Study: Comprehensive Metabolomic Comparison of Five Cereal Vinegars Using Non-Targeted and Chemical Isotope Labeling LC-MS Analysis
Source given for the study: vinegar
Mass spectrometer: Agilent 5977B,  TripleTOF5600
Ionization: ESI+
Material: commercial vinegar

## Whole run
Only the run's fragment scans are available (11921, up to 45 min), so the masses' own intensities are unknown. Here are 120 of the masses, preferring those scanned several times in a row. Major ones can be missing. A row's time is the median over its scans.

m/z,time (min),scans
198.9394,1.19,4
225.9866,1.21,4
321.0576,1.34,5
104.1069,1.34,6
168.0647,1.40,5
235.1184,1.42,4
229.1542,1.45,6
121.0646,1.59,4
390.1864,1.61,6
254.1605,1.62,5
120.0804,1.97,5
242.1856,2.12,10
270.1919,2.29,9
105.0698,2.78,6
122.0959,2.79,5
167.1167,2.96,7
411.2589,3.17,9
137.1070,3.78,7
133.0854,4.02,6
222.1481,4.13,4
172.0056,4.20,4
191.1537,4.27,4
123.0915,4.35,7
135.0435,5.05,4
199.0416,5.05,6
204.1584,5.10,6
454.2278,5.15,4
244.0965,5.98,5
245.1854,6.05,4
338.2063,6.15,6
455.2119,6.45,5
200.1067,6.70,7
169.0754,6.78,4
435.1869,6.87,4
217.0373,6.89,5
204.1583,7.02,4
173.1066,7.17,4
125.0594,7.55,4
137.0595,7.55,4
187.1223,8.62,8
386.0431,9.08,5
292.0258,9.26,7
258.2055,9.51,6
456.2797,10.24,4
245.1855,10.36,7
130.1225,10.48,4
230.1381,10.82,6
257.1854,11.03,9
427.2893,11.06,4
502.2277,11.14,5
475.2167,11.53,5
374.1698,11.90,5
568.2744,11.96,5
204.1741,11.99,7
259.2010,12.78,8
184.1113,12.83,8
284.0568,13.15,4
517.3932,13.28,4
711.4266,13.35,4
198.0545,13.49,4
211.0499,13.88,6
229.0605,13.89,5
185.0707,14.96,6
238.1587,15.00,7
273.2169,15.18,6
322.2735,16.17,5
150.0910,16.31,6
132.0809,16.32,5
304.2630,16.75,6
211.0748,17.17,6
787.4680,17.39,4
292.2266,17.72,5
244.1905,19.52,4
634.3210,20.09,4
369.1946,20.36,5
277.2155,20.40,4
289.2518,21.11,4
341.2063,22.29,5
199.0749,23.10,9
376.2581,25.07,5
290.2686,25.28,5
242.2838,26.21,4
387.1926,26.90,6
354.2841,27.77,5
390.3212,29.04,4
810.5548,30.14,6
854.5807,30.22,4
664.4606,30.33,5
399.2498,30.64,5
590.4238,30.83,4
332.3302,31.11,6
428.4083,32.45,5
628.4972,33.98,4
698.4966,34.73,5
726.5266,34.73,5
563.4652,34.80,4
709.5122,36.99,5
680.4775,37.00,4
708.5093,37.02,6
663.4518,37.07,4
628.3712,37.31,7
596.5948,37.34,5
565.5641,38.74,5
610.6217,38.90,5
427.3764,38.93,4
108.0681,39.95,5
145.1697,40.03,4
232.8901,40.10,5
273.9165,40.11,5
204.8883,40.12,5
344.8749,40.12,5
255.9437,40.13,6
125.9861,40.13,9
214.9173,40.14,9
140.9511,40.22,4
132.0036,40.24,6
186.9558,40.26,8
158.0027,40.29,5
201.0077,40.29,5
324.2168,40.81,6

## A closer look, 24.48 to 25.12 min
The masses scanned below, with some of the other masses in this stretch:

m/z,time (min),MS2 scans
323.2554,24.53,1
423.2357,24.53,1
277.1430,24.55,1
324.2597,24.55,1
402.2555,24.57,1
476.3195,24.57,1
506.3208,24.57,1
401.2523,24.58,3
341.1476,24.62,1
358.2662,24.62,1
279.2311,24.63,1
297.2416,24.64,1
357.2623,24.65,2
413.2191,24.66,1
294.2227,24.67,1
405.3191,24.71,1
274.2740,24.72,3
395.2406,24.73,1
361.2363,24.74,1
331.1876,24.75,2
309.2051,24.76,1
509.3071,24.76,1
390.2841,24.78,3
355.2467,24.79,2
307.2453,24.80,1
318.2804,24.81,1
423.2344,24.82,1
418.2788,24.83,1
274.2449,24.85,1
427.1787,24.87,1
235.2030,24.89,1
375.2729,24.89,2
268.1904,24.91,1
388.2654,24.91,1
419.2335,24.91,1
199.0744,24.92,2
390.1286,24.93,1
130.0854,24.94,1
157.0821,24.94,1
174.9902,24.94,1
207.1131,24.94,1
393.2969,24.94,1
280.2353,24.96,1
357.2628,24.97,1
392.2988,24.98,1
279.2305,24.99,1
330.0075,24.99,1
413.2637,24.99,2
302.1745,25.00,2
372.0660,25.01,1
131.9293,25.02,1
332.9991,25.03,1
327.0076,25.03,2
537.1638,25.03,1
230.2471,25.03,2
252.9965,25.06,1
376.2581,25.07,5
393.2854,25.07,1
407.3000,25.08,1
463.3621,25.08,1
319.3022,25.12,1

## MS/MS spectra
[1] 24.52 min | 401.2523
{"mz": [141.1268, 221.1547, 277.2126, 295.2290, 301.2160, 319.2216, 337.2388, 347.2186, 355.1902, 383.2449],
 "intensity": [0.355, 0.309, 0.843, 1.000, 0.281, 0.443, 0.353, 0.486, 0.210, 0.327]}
Best ion formula, uncertain: C21H37O7+.

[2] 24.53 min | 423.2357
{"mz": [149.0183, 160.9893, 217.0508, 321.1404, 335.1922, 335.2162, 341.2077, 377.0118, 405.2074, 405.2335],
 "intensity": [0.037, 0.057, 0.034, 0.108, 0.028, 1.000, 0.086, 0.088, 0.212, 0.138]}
Best ion formula, uncertain: C21H36NaO7+. This ion alone may not settle the call.

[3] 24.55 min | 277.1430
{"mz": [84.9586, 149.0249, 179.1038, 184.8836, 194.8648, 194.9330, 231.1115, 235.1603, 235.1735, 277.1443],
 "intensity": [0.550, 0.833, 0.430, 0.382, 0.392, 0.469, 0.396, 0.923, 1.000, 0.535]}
Best ion formula, uncertain: C16H21O4+. The call may need more than this one scan. Some main peaks are unassigned, so the spectrum may be mixed.

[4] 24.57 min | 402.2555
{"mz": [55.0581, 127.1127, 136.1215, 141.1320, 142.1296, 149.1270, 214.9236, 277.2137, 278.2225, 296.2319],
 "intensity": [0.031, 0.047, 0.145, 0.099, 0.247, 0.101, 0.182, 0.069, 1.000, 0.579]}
Best ion formula, uncertain: C21H37O7+. The selected precursor is its M+1 isotope peak.

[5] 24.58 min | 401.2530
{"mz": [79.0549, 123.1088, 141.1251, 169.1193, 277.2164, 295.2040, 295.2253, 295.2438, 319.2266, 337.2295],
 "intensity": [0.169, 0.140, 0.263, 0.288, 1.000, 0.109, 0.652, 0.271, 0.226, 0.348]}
Best ion formula, uncertain: C21H37O7+. A better scan would help confirm this. Confidence 0.82.
Assigned peaks: 79.0549 C6H7+ | 277.2164 C18H29O2+ (loss of C3H8O5) | 295.2253 C18H31O3+ (loss of C3H6O4) | 319.2266 C20H31O3+

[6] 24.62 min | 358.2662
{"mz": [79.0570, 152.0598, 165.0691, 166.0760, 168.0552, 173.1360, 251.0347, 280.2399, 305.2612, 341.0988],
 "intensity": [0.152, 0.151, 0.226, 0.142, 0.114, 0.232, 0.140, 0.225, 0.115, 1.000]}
Best ion formula, uncertain: C20H37O5+. The selected precursor is its M+1 isotope peak.

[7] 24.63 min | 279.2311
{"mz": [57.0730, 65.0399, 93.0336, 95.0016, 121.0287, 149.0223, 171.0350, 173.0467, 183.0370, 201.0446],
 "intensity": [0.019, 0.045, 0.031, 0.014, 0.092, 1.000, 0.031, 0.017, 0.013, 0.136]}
Ion formula C18H31O2+; adduct and structure open. May be an in-source fragment. Some main peaks are unassigned, so the spectrum may be mixed.

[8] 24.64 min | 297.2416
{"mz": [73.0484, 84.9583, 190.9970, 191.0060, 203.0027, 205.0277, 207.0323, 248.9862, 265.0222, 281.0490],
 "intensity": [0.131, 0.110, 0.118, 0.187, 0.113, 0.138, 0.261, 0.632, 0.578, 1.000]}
Likely siloxane background ion. Confidence 0.95.

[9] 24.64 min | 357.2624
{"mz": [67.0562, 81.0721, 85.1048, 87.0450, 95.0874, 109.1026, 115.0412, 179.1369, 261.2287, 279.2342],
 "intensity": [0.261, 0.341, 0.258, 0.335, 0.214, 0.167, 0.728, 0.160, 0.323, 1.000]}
Best ion formula, uncertain: C20H37O5+. Some main peaks are unassigned, so the spectrum may be mixed.

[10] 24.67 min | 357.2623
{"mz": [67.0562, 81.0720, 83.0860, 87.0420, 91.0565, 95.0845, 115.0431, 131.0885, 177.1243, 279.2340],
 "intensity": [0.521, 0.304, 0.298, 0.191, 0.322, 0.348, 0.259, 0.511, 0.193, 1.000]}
Likely formula C20H36O5 ([M+H]+, ion C20H37O5+). Some main peaks are unassigned, so the spectrum may be mixed.

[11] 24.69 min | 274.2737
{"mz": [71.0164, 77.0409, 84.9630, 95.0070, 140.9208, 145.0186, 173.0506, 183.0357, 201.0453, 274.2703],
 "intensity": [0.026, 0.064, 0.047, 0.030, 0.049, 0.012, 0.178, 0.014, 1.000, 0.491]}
Best ion formula, uncertain: C16H36NO2+. Some main peaks are unassigned, so the spectrum may be mixed.

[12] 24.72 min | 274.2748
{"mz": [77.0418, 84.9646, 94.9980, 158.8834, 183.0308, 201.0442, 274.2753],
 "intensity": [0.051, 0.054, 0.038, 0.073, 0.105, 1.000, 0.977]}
Best ion formula, uncertain: C16H36NO2+.

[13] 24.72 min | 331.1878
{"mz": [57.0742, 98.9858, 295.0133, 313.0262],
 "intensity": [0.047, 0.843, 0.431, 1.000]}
Best ion formula, uncertain: C18H28NaO4+. A better scan would help confirm this. Some main peaks are unassigned, so the spectrum may be mixed.

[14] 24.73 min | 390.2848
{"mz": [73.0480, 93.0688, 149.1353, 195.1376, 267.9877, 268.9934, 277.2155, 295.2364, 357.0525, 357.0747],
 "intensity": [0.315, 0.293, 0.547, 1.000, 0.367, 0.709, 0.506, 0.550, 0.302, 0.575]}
Best ion formula, uncertain: C20H40NO6+. Some main peaks are unassigned, so the spectrum may be mixed.

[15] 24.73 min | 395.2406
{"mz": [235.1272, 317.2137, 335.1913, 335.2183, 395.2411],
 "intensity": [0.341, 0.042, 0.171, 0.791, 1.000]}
Ion formula C20H36NaO6+; adduct and structure open. Confidence 0.98.
Assigned peaks: 317.2137 C20H29O3+ | 335.2183 C18H32NaO4+ (loss of C2H4O2) | 395.2411 C20H36NaO6+ precursor

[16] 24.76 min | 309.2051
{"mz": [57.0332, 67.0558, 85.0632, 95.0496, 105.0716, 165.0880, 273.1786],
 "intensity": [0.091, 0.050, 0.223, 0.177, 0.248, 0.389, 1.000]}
Best ion formula, uncertain: C18H29O4+. This ion alone may not settle the call. Some main peaks are unassigned, so the spectrum may be mixed.

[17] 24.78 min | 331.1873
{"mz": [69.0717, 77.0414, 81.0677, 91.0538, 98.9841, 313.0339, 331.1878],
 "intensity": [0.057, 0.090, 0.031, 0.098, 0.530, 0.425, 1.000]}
Best ion formula, uncertain: C18H28NaO4+. Confidence 0.65.
Assigned peaks: 91.0538 C7H7+ | 331.1878 C18H28NaO4+ precursor

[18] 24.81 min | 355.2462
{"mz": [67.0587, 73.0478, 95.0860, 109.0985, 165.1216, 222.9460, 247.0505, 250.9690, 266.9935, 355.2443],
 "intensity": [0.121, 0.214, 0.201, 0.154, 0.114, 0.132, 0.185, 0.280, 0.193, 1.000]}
Small ions: 95.0860 C7H11+.

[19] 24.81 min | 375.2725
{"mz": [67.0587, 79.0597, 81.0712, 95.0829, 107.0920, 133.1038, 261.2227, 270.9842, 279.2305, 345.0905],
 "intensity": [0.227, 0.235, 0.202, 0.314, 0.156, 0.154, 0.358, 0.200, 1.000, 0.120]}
Best ion formula, uncertain: C20H39O6+.

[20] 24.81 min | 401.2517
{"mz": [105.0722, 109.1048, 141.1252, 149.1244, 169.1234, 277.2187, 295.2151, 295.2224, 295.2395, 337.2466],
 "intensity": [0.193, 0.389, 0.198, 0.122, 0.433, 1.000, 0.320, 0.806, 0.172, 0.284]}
Small ions: 169.1234 C10H17O2+.

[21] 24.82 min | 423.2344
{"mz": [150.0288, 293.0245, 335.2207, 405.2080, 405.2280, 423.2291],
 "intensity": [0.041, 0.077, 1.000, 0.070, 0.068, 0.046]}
Formula candidates: C21H36NaO7+, score 0.14.

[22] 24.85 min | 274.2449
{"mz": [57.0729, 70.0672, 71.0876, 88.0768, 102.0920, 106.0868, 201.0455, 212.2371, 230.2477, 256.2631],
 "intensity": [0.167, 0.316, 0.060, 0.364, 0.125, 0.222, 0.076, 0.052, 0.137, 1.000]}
Unassigned.

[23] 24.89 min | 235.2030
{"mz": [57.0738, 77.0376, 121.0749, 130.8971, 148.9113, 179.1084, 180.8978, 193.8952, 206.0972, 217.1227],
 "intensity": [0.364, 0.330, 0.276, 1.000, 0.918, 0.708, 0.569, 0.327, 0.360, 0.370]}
No annotation.

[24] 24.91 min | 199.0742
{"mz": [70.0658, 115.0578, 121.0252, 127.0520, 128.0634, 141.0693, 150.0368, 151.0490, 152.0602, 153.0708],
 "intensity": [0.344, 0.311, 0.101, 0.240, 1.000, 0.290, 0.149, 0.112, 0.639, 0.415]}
Small ions: 70.0658 C4H8N+. Commonly read as 70.0658 (proline immonium), though other structures fit.

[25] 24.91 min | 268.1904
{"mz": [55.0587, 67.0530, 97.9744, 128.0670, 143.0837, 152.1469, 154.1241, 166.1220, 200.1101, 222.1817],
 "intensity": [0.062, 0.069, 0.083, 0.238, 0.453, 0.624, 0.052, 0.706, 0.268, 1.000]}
Likely formula C15H25NO3 ([M+H]+, ion C15H26NO3+).

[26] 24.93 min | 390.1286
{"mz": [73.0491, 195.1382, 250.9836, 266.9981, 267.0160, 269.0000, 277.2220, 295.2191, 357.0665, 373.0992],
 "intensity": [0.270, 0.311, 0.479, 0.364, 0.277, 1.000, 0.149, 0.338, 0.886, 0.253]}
No confident match or formula.

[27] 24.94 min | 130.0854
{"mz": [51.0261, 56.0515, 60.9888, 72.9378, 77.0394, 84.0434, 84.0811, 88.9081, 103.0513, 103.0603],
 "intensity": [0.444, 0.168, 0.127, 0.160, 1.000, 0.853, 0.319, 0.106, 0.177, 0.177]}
Likely formula C6H11NO2 ([M+H]+, ion C6H12NO2+). Confidence 0.91.
Assigned peaks: 77.0394 C6H5+ (loss of 2 H2O + NH3) | 84.0434 C4H6NO+ (loss of C2H6O) | 84.0811 C5H10N+ (loss of CH2O2)

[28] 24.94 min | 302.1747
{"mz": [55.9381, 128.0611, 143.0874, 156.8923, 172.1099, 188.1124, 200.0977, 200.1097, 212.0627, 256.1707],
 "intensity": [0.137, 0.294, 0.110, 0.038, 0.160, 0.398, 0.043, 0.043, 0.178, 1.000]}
Likely formula C18H23NO3 ([M+H]+, ion C18H24NO3+). Confidence 0.74.
Assigned peaks: 128.0611 C10H8+• | 256.1707 C17H22NO+ (loss of CH2O2)

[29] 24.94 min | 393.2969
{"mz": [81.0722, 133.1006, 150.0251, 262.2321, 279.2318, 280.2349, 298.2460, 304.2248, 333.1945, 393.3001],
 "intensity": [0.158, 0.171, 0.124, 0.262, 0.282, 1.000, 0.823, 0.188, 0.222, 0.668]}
Small ions: 133.1006 C10H13+.

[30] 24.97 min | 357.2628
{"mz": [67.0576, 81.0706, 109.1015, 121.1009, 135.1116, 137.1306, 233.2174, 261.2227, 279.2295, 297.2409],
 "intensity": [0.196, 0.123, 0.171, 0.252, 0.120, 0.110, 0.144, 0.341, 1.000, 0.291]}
Best ion formula, uncertain: C20H37O5+. A better scan would help confirm this.

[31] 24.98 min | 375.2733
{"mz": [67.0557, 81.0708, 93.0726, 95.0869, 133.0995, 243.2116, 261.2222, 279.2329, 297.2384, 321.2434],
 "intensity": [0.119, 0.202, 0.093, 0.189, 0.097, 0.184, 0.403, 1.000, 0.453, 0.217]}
Likely formula C20H38O6 ([M+H]+, ion C20H39O6+). Confidence 0.97. Likely class: Fatty Acyls.
Assigned peaks: 81.0708 C6H9+ | 243.2116 C18H27+ | 261.2222 C18H29O+ | 279.2329 C18H31O2+ | 321.2434 C20H33O3+ (loss of 3 H2O)

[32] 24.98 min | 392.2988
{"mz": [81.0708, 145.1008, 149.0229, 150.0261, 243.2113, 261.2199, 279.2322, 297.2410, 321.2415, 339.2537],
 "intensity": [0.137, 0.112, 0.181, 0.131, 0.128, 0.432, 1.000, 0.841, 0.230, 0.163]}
Likely formula C20H38O6 ([M+NH4]+, ion C20H42NO6+). Confidence 0.97.
Assigned peaks: 81.0708 C6H9+ | 145.1008 C11H13+ | 243.2113 C18H27+ | 261.2199 C18H29O+ | 279.2322 C18H31O2+ | 297.2410 C18H33O3+ | 321.2415 C20H33O3+ | 339.2537 C20H35O4+ (loss of 2 H2O + NH3)

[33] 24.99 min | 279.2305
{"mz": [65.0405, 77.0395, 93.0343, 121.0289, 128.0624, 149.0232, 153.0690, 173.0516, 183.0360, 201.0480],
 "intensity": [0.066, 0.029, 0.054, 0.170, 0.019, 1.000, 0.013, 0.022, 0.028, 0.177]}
Best ion formula, uncertain: C18H31O2+. The call may need more than this one scan. Some main peaks are unassigned, so the spectrum may be mixed.

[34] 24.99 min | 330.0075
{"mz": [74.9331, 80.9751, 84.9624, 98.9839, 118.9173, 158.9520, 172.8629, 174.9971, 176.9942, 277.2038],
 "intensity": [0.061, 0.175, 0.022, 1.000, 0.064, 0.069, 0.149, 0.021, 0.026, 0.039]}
Likely inorganic or metal-containing ion. Confidence 0.80.

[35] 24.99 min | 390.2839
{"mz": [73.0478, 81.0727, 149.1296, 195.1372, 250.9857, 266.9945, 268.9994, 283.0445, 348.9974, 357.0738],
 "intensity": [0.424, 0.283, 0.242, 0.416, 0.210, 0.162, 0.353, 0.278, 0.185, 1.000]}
Ion formula C20H40NO6+; adduct and structure open. A better scan would help confirm this. Some main peaks are unassigned, so the spectrum may be mixed.

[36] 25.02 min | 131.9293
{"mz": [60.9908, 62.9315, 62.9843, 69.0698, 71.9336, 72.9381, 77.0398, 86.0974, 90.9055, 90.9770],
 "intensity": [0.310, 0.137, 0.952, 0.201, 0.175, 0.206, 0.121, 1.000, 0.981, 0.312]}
Likely inorganic or metal-containing ion. Confidence 0.80.

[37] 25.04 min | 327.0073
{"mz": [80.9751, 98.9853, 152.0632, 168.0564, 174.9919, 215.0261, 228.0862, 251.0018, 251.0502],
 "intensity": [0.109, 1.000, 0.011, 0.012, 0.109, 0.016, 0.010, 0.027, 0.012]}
Best ion formula, uncertain: C9H19Cl3O4P+.

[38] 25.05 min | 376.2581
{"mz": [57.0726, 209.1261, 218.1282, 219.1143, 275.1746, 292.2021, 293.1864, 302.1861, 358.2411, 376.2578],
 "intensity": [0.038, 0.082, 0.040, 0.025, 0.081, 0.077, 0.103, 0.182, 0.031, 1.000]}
Tentatively CC(C)(C)C(=O)Nc1cc(NC(=O)C(C)(C)C)cc(NC(=O)C(C)(C)C)c1 (C21H33N3O3, [M+H]+). Confidence 0.69. Likely class: Benzene and substituted derivatives.
Ranked candidates for C21H33N3O3 [M+H]+: CC(C)(C)C(=O)Nc1cc(NC(=O)C(C)(C)C)cc(NC(=O)C(C)(C)C)c1 (0.69) | none of these (0.31)
Assigned peaks: 218.1282 C12H16N3O+ (loss of C9H18O2) | 219.1143 C12H15N2O2+ (loss of C9H19NO) | 275.1746 C16H23N2O2+ (loss of C5H11NO) | 292.2021 C16H26N3O2+ (loss of C5H8O) | 293.1864 C16H25N2O3+ (loss of C5H9N) | 302.1861 C17H24N3O2+ (loss of C4H10O) | 376.2578 C21H34N3O3+ precursor

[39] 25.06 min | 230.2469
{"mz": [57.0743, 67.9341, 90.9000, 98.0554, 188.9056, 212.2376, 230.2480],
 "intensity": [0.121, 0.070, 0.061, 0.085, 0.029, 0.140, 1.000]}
Best ion formula, uncertain: C14H32NO+.

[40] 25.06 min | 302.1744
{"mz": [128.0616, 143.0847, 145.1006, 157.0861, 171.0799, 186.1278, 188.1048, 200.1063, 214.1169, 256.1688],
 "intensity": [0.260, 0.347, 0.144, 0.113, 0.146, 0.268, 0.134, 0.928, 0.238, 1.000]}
Likely formula C18H23NO3 ([M+H]+, ion C18H24NO3+). Confidence 0.93. Likely class: Carboxylic acids and derivatives.
Assigned peaks: 128.0616 C10H8+• | 143.0847 C11H11+ (loss of C7H13NO3) | 145.1006 C11H13+ (loss of C7H11NO3) | 157.0861 C8H13O3+ (loss of C10H11N) | 171.0799 C12H11O+ (loss of C6H13NO2) | 186.1278 C13H16N+ (loss of C5H8O3) | 200.1063 C13H14NO+ (loss of C5H10O2) | 256.1688 C17H22NO+ (loss of CH2O2)

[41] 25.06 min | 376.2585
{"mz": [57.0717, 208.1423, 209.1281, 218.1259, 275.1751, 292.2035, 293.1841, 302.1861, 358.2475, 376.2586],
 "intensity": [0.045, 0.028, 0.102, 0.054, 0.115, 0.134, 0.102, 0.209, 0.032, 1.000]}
Tentatively CC(C)(C)C(=O)Nc1cc(NC(=O)C(C)(C)C)cc(NC(=O)C(C)(C)C)c1 (C21H33N3O3, [M+H]+). Confidence 0.69. Likely class: Benzene and substituted derivatives.
Ranked candidates for C21H33N3O3 [M+H]+: CC(C)(C)C(=O)Nc1cc(NC(=O)C(C)(C)C)cc(NC(=O)C(C)(C)C)c1 (0.69) | none of these (0.31)
Assigned peaks: 209.1281 C11H17N2O2+ (loss of C10H17NO) | 275.1751 C16H23N2O2+ (loss of C5H11NO) | 293.1841 C16H25N2O3+ (loss of C5H9N) | 302.1861 C17H24N3O2+ (loss of C4H10O) | 358.2475 C21H32N3O2+ (loss of H2O) | 376.2586 C21H34N3O3+ precursor

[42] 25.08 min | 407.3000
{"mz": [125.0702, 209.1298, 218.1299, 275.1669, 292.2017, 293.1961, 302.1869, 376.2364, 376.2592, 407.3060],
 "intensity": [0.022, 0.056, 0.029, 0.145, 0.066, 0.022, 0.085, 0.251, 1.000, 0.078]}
Formula candidates: C22H39N4O3+, score 0.16. Precursor loses CH5N to 376.2592.

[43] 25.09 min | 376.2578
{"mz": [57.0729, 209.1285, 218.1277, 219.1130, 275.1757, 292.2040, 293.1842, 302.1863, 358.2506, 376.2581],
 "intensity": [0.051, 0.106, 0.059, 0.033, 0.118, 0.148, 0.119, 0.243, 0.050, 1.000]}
Tentatively CC(C)(C)C(=O)Nc1cc(NC(=O)C(C)(C)C)cc(NC(=O)C(C)(C)C)c1 (C21H33N3O3, [M+H]+). Confidence 0.69. Likely class: Benzene and substituted derivatives.
Ranked candidates for C21H33N3O3 [M+H]+: CC(C)(C)C(=O)Nc1cc(NC(=O)C(C)(C)C)cc(NC(=O)C(C)(C)C)c1 (0.69) | none of these (0.31)
Assigned peaks: 209.1285 C11H17N2O2+ (loss of C10H17NO) | 218.1277 C12H16N3O+ (loss of C9H18O2) | 219.1130 C12H15N2O2+ (loss of C9H19NO) | 275.1757 C16H23N2O2+ (loss of C5H11NO) | 293.1842 C16H25N2O3+ (loss of C5H9N) | 302.1863 C17H24N3O2+ (loss of C4H10O) | 358.2506 C21H32N3O2+ (loss of H2O) | 376.2581 C21H34N3O3+ precursor

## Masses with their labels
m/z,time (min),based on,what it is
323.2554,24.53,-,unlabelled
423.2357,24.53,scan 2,tentatively C21H36NaO7+
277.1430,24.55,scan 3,tentatively C16H21O4+ (the spectrum may be mixed)
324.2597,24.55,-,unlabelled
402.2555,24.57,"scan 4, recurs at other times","perhaps an isotope peak of C21H37O7+ (perhaps background, or a peak's tail)"
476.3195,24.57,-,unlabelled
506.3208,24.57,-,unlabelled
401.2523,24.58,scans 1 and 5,tentatively C21H37O7+
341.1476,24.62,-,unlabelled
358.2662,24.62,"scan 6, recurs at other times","perhaps an isotope peak of C20H37O5+ (perhaps background, or a peak's tail)"
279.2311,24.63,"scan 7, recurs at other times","probably C18H31O2+ (the spectrum may be mixed) (perhaps background, or a peak's tail)"
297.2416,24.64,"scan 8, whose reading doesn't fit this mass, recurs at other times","unlabelled (perhaps background, or a peak's tail)"
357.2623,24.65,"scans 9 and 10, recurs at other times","probably C20H36O5 [M+H]+ (the spectrum may be mixed) (perhaps background, or a peak's tail)"
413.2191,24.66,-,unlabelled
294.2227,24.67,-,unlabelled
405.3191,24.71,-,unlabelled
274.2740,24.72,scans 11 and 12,tentatively C16H36NO2+ (the spectrum may be mixed)
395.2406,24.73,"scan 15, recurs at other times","C20H36NaO6+ (perhaps background, or a peak's tail)"
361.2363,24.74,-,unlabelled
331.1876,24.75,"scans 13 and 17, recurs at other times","tentatively C18H28NaO4+ (the spectrum may be mixed) (perhaps background, or a peak's tail)"
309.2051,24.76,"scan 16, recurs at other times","tentatively C18H29O4+ (the spectrum may be mixed) (perhaps background, or a peak's tail)"
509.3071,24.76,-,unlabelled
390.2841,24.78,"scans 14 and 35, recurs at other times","tentatively C20H40NO6+ (the spectrum may be mixed) (perhaps background, or a peak's tail)"
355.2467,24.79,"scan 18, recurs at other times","unlabelled (perhaps background, or a peak's tail)"
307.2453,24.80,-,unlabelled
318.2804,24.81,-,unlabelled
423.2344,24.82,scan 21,unlabelled
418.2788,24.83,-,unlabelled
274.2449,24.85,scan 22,unlabelled
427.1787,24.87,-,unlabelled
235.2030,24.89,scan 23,unlabelled
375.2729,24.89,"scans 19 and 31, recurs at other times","probably C20H38O6 [M+H]+ (perhaps background, or a peak's tail)"
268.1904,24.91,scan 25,probably C15H25NO3 [M+H]+
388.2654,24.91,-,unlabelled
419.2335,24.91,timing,probably [M+2Na-H]+ of the molecule that gives 392.2988 (C20H38O6)
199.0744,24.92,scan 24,unlabelled
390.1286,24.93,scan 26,unlabelled
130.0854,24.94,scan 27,probably C6H11NO2 [M+H]+
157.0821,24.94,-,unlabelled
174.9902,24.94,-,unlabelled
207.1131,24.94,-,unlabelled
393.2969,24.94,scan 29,unlabelled
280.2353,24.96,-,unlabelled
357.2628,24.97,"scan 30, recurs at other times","tentatively C20H37O5+ (perhaps background, or a peak's tail)"
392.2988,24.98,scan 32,probably C20H38O6 [M+NH4]+
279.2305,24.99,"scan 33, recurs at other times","tentatively C18H31O2+ (the spectrum may be mixed) (perhaps background, or a peak's tail)"
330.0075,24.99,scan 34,probably an inorganic or metal-containing ion
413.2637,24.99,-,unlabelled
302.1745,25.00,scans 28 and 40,probably C18H23NO3 [M+H]+
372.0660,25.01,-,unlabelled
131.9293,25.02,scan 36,probably an inorganic or metal-containing ion
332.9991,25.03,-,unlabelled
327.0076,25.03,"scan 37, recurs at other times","tentatively C9H19Cl3O4P+ (perhaps background, or a peak's tail)"
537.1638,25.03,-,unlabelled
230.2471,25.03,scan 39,tentatively C14H32NO+
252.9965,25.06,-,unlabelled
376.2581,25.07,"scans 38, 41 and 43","tentatively CC(C)(C)C(=O)Nc1cc(NC(=O)C(C)(C)C)cc(NC(=O)C(C)(C)C)c1, C21H33N3O3 [M+H]+, usually a lab contaminant"
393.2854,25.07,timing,"probably [M+NH4]+ of the molecule that gives 376.2581 (C21H33N3O3), usually a lab contaminant"
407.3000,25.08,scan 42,unlabelled
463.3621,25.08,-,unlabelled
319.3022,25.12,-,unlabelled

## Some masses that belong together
- At 24.98 min, 2 masses probably come from one molecule, C20H38O6: 392.2988 [M+NH4]+ and 419.2335 [M+2Na-H]+.
- At 25.07 min, 2 masses probably come from one molecule, tentatively CC(C)(C)C(=O)Nc1cc(NC(=O)C(C)(C)C)cc(NC(=O)C(C)(C)C)c1 (C21H33N3O3), usually a lab contaminant: 376.2581 [M+H]+ and 393.2854 [M+NH4]+.